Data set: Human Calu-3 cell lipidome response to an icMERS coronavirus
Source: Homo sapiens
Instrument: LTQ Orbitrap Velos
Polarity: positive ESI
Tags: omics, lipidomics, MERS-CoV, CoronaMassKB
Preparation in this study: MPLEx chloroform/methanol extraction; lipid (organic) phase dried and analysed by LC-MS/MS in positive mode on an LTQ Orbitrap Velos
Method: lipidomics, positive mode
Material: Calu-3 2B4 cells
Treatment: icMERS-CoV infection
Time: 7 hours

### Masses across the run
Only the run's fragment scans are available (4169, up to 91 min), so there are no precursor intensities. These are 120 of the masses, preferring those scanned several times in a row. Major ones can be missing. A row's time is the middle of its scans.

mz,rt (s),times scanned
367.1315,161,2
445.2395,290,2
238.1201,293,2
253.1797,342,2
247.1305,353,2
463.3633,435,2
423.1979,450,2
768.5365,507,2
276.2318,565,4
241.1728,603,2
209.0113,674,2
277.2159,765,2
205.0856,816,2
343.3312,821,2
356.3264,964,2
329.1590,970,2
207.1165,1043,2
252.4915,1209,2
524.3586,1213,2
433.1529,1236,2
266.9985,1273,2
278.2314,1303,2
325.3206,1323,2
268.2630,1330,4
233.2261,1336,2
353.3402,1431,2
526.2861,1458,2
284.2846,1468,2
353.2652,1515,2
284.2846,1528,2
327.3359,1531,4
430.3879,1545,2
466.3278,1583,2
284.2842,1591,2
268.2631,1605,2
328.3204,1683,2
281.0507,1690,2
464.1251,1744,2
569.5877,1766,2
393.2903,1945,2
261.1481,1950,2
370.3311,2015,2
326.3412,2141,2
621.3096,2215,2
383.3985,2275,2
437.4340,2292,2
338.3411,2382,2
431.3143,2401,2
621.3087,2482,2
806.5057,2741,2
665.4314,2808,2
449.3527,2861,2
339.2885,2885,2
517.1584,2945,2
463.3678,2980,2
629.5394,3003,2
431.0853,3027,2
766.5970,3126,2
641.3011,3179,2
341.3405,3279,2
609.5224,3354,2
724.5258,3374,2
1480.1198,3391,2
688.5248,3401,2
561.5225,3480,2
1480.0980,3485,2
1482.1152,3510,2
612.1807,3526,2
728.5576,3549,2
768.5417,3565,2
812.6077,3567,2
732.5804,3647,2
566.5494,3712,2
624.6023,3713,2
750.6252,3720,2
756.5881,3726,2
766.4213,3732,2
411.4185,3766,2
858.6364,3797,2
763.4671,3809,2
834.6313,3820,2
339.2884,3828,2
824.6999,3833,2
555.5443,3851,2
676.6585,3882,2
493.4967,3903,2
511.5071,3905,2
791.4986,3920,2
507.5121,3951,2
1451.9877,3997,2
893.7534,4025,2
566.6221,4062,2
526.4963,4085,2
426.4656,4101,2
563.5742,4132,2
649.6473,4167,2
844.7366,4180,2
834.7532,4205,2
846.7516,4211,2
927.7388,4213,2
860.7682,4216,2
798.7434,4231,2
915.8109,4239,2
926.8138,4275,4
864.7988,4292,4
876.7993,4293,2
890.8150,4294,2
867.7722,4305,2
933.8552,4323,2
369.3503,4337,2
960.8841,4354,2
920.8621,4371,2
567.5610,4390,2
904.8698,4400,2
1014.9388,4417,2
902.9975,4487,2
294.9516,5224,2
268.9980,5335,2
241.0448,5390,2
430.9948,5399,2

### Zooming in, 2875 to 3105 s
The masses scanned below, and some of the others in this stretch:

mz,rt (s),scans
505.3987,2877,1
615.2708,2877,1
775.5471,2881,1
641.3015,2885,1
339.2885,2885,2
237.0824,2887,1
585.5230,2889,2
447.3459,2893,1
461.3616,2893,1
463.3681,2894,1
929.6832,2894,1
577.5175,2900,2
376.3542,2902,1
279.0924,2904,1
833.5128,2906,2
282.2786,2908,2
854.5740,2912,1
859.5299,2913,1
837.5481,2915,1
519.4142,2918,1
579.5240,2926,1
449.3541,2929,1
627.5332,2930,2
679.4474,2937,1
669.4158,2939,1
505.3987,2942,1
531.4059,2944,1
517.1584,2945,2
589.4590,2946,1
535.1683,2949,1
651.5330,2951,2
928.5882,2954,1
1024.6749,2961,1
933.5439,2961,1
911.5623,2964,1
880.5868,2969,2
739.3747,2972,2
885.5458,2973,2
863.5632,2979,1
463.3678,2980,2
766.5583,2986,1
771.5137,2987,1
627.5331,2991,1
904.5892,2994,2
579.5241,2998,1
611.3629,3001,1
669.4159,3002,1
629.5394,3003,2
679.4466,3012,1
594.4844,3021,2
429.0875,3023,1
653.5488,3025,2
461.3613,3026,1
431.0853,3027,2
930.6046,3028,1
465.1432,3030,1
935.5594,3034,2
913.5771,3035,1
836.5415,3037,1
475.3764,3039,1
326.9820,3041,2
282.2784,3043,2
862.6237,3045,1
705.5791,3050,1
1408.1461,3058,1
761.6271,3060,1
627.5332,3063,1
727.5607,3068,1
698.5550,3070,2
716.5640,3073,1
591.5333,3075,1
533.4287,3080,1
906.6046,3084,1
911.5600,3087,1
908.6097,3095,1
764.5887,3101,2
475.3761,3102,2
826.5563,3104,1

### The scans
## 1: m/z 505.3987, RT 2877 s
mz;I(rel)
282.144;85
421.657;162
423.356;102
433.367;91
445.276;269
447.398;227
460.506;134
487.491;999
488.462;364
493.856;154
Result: Ion formula probably C30H53N2O4+. This scan alone may not settle the call.

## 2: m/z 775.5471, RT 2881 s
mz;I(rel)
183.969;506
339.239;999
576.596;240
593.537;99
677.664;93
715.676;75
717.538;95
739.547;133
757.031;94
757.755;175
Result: Ion formula probably C42H80O10P+. This scan alone may not settle the call.

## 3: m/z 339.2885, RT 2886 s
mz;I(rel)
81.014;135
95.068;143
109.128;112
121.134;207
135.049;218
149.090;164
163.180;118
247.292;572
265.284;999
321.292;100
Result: Ion formula probably C21H39O3+. This scan alone may not settle the call.

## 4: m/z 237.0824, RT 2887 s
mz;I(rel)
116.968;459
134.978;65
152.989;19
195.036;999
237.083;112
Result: Likely inorganic or metal-containing ion. (p = 0.93)

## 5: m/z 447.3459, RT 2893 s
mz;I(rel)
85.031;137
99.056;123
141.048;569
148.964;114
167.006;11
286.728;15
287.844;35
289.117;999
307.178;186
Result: Ion formula probably C28H47O4+. This scan alone may not settle the call. Much of the strong signal is not assigned to this ion.

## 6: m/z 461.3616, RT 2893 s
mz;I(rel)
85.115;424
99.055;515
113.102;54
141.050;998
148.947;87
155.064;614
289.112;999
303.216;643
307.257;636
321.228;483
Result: The ion is C29H49O4+. This scan alone may not settle the call. Much of the strong signal is not assigned to this ion.

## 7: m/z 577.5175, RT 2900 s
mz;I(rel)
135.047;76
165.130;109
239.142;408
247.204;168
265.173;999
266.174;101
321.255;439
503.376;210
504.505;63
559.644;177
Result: The ion is C37H69O4+. This scan alone may not settle the call.

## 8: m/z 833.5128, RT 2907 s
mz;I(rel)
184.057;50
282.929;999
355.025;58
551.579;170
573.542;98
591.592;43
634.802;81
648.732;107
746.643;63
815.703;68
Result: Ion formula probably C41H79NaO13P+. This scan alone may not settle the call. Much of the strong signal is not assigned to this ion.

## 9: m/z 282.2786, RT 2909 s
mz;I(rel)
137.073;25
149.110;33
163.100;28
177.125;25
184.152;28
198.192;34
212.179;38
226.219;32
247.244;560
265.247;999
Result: Ion formula probably C18H36NO+. Much of the strong signal is not assigned to this ion.

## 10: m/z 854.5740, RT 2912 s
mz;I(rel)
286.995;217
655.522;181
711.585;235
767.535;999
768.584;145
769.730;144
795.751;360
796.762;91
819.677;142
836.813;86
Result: Ion formula probably C43H85NO13P+. This scan alone may not settle the call.

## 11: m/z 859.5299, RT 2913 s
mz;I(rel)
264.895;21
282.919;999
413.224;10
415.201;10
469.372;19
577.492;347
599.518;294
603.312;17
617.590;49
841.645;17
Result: Ion formula probably C43H81NaO13P+. This scan alone may not settle the call. Much of the strong signal is not assigned to this ion.

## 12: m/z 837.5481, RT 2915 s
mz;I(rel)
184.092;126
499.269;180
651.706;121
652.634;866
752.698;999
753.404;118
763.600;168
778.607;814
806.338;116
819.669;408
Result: Ion formula probably C43H82O13P+. Another ion of the same compound would help confirm this. Much of the strong signal is not assigned to this ion.

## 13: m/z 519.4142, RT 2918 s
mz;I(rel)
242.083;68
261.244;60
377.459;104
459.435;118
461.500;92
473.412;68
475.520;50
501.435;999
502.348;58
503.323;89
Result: Ion formula probably C31H55N2O4+. This scan alone may not settle the call.

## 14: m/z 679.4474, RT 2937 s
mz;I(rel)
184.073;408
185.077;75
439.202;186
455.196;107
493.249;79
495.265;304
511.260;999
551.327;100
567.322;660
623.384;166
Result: Losses from the precursor: C4H8 to 623.384. Tentative formulas, best first: C44H59N2O4+, score 0.16.

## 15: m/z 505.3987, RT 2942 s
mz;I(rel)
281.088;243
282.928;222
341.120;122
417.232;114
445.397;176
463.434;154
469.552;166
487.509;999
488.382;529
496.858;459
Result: Likely siloxane background ion. This scan alone may not settle the call. (p = 0.93)

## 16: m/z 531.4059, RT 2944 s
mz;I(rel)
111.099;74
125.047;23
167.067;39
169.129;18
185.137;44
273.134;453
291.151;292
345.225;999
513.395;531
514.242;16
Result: Losses from the precursor: H2O to 513.395. Ion formula probably C30H59O5S+. This scan alone may not settle the call. Much of the strong signal is not assigned to this ion.

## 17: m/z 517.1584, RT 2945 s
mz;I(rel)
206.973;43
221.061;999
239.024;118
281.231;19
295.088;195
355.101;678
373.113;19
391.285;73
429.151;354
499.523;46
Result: Likely siloxane background ion. This scan alone may not settle the call. (p = 0.93)

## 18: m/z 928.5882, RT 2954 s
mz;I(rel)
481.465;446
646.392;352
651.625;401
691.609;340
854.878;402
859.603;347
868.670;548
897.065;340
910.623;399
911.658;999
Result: Ion formula probably C49H87NO13P+.

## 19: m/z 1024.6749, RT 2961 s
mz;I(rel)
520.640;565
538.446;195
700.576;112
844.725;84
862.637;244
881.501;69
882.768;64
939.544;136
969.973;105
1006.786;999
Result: Ion formula probably C52H98NO18+. This scan alone may not settle the call. Much of the strong signal is not assigned to this ion.

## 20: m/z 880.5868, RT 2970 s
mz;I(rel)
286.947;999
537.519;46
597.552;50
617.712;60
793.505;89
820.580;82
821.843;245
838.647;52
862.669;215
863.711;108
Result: The ion is C45H87NO13P+. Another ion of the same compound would help confirm this.

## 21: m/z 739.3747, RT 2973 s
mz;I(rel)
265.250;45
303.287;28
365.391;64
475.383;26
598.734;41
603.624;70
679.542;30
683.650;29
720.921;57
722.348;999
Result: Losses from the precursor: NH3 to 722.348. Tentative formulas, best first: C36H59N4O8S2+, score 0.32.

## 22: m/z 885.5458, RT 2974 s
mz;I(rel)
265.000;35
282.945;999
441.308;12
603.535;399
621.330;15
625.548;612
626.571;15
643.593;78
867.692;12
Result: Ion C45H83NaO13P+, likely [M+Na]+ of C45H83O13P; structure open. This scan alone may not settle the call. (p = 0.88)

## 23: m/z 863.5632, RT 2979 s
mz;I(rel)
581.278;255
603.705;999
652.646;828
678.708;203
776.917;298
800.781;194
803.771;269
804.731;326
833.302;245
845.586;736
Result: Ion formula probably C45H84O13P+. Another ion of the same compound would help confirm this. Much of the strong signal is not assigned to this ion.

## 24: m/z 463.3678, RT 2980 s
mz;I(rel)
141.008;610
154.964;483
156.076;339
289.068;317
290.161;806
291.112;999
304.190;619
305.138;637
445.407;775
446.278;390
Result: Fragments with one fitting formula: 156.076 C6H10N3O2+.

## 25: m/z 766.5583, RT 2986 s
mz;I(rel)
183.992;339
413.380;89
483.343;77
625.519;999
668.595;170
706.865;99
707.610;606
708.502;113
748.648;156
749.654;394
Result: Ion formula probably C40H81NO10P+.

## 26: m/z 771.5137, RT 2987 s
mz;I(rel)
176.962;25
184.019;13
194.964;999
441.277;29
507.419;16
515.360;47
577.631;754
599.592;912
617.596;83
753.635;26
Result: Ion formula probably C42H76O10P+. This scan alone may not settle the call. Much of the strong signal is not assigned to this ion.

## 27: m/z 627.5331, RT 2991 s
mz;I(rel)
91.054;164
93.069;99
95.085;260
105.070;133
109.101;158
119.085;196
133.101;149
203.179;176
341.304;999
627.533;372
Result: Ion formula probably C41H71O4+.

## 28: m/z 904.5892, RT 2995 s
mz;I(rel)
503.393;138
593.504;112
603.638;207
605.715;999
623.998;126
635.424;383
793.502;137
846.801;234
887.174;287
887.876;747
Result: Ion formula probably C47H87NO13P+.

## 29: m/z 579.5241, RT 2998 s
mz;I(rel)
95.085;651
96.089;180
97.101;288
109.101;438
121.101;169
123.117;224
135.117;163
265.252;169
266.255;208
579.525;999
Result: Fragments with one fitting formula: 123.117 C9H15+, 121.101 C9H13+, 109.101 C8H13+, 97.101 C7H13+, 95.085 C7H11+. Tentative formulas, best first: C39H67N2O+, score 0.10.

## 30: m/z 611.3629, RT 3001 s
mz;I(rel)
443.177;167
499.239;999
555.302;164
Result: Losses from the precursor: C4H8 to 555.302. Ion formula probably C40H52O3P+. (p = 0.66). Likely class: Benzene and substituted derivatives.
Possible structures for C40H51O3P [M+H]+ (probability):
CC(C)(C)c1ccc(OP(Oc2ccc(-c3ccccc3)cc2)Oc2ccc(C(C)(C)C)cc2C(C)(C)C)c(C(C)(C)C)c1 (in silico) (0.10)
none of these (0.90)

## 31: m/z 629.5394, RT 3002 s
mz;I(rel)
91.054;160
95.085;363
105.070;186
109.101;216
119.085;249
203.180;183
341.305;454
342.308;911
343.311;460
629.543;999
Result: Ion formula probably C41H71O4+. The selected precursor is its M+2 isotope peak. (p = 0.70)

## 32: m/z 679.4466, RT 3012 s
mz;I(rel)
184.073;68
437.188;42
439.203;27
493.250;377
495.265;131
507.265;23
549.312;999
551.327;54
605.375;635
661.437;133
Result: Losses from the precursor: H2O to 661.437. Tentative formulas, best first: C44H59N2O4+, score 0.52. The first would be C44H58N2O4 as [M+H]+.

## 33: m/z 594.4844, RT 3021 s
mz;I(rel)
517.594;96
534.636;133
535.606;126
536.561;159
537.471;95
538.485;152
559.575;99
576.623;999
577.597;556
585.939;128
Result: The ion is C32H69NO6P+. This scan alone may not settle the call.

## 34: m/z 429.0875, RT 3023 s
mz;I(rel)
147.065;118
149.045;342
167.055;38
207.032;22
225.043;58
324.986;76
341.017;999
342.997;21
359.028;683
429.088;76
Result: Likely siloxane background ion. (p = 0.95)

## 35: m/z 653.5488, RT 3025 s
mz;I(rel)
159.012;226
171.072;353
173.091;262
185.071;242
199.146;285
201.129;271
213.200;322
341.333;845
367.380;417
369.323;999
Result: The ion is C43H73O4+. This scan alone may not settle the call.

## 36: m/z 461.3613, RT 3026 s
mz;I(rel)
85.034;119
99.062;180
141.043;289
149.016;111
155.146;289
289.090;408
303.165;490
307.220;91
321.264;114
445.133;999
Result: The ion is C29H49O4+. This scan alone may not settle the call. Much of the strong signal is not assigned to this ion.

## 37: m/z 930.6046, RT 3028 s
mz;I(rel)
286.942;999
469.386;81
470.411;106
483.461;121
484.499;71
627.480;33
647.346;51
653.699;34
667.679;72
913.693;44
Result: Tentatively the lipid PI 40:5 (C49H85O13P, [M+NH4]+). (p = 0.66)

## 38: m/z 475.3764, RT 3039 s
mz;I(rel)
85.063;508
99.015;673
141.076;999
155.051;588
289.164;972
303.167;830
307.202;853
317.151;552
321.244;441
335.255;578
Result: Ion formula probably C30H51O4+. This scan alone may not settle the call. Much of the strong signal is not assigned to this ion.

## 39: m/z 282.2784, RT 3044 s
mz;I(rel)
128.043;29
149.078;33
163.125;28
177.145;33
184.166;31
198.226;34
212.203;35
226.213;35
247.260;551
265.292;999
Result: Ion formula probably C18H36NO+. Much of the strong signal is not assigned to this ion.

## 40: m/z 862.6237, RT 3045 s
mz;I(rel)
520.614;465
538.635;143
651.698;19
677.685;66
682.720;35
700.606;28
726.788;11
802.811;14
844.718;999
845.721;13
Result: The ion is C46H88NO13+. This scan alone may not settle the call. Much of the strong signal is not assigned to this ion.

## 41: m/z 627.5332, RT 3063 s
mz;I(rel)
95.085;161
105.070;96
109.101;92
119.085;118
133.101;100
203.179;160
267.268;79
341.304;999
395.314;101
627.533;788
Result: Ion formula probably C41H71O4+.

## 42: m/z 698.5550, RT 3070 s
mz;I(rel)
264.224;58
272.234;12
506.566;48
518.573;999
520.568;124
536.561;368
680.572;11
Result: The ion is C40H76NO8+. This scan alone may not settle the call. Much of the strong signal is not assigned to this ion.

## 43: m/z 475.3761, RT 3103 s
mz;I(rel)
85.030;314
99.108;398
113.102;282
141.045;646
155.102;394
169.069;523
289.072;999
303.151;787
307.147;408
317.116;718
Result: Ion formula probably C30H51O4+. This scan alone may not settle the call. Much of the strong signal is not assigned to this ion.

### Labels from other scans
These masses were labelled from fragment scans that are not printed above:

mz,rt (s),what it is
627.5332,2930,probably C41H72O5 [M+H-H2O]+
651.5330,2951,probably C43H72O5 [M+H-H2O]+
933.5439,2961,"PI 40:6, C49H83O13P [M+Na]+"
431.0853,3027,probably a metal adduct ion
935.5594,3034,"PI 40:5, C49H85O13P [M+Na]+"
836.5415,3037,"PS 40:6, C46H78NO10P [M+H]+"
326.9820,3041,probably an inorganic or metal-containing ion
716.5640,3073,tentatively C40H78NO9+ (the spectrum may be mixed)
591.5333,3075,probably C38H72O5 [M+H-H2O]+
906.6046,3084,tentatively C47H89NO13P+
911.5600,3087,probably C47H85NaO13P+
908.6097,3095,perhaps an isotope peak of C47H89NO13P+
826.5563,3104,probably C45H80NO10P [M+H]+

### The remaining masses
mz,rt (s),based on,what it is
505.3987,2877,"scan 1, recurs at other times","tentatively C30H53N2O4+ (perhaps background, or a peak's tail)"
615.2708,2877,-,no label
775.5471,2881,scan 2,tentatively C42H80O10P+
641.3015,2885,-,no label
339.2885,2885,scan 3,tentatively C21H39O3+
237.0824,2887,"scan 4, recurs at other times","probably an inorganic or metal-containing ion (perhaps background, or a peak's tail)"
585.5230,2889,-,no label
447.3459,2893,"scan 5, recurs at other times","tentatively C28H47O4+ (the spectrum may be mixed) (perhaps background, or a peak's tail)"
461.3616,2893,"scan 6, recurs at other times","probably C29H49O4+ (the spectrum may be mixed) (perhaps background, or a peak's tail)"
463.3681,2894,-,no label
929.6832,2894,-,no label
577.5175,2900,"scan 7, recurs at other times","probably C37H69O4+ (perhaps background, or a peak's tail)"
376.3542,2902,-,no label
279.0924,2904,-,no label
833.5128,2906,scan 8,tentatively C41H79NaO13P+ (the spectrum may be mixed)
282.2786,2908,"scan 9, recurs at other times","tentatively C18H36NO+ (the spectrum may be mixed) (perhaps background, or a peak's tail)"
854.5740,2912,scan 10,tentatively C43H85NO13P+
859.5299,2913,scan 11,tentatively C43H81NaO13P+ (the spectrum may be mixed)
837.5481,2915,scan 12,tentatively C43H82O13P+ (the spectrum may be mixed)
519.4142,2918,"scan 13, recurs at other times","tentatively C31H55N2O4+ (perhaps background, or a peak's tail)"
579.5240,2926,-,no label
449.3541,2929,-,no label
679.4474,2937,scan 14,no label
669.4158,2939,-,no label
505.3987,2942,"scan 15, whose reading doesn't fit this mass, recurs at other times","no label (perhaps background, or a peak's tail)"
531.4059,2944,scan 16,tentatively C30H59O5S+ (the spectrum may be mixed)
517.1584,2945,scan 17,probably a siloxane background ion
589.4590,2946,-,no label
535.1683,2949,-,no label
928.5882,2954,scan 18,tentatively C49H87NO13P+
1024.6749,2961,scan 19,tentatively C52H98NO18+ (the spectrum may be mixed)
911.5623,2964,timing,probably [M+H]+ of the molecule that gives 933.5439 (PI 40:6)
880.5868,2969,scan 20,probably C45H87NO13P+
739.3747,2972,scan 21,no label
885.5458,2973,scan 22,probably C45H83O13P [M+Na]+
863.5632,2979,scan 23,tentatively C45H84O13P+ (the spectrum may be mixed)
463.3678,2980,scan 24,no label
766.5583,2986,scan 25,tentatively C40H81NO10P+
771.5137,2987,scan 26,tentatively C42H76O10P+ (the spectrum may be mixed)
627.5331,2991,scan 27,tentatively C41H71O4+
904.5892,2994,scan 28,tentatively C47H87NO13P+
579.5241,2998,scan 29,no label
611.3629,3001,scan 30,tentatively C40H52O3P+
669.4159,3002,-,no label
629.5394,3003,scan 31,perhaps an isotope peak of C41H71O4+
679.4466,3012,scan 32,no label
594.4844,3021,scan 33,probably C32H69NO6P+
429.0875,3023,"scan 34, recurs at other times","probably a siloxane background ion (perhaps background, or a peak's tail)"
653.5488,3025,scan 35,probably C43H73O4+
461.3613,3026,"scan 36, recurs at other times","probably C29H49O4+ (the spectrum may be mixed) (perhaps background, or a peak's tail)"
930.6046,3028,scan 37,"tentatively PI 40:5, C49H85O13P [M+NH4]+"
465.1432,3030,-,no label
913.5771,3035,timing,probably [M+H]+ of the molecule that gives 935.5594 (PI 40:5)
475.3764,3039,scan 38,tentatively C30H51O4+ (the spectrum may be mixed)
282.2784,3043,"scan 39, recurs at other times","tentatively C18H36NO+ (the spectrum may be mixed) (perhaps background, or a peak's tail)"
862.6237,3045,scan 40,probably C46H88NO13+ (the spectrum may be mixed)
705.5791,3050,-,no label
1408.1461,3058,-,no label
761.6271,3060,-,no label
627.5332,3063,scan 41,tentatively C41H71O4+
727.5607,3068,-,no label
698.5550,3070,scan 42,probably C40H76NO8+ (the spectrum may be mixed)
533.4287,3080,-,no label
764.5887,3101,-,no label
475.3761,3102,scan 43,tentatively C30H51O4+ (the spectrum may be mixed)

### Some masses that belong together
- At 2961 s, 2 masses probably come from one molecule, PI 40:6 (C49H83O13P): 933.5439 [M+Na]+ and 911.5623 [M+H]+.
- At 3034 s, 2 masses probably come from one molecule, PI 40:5 (C49H85O13P): 935.5594 [M+Na]+ and 913.5771 [M+H]+.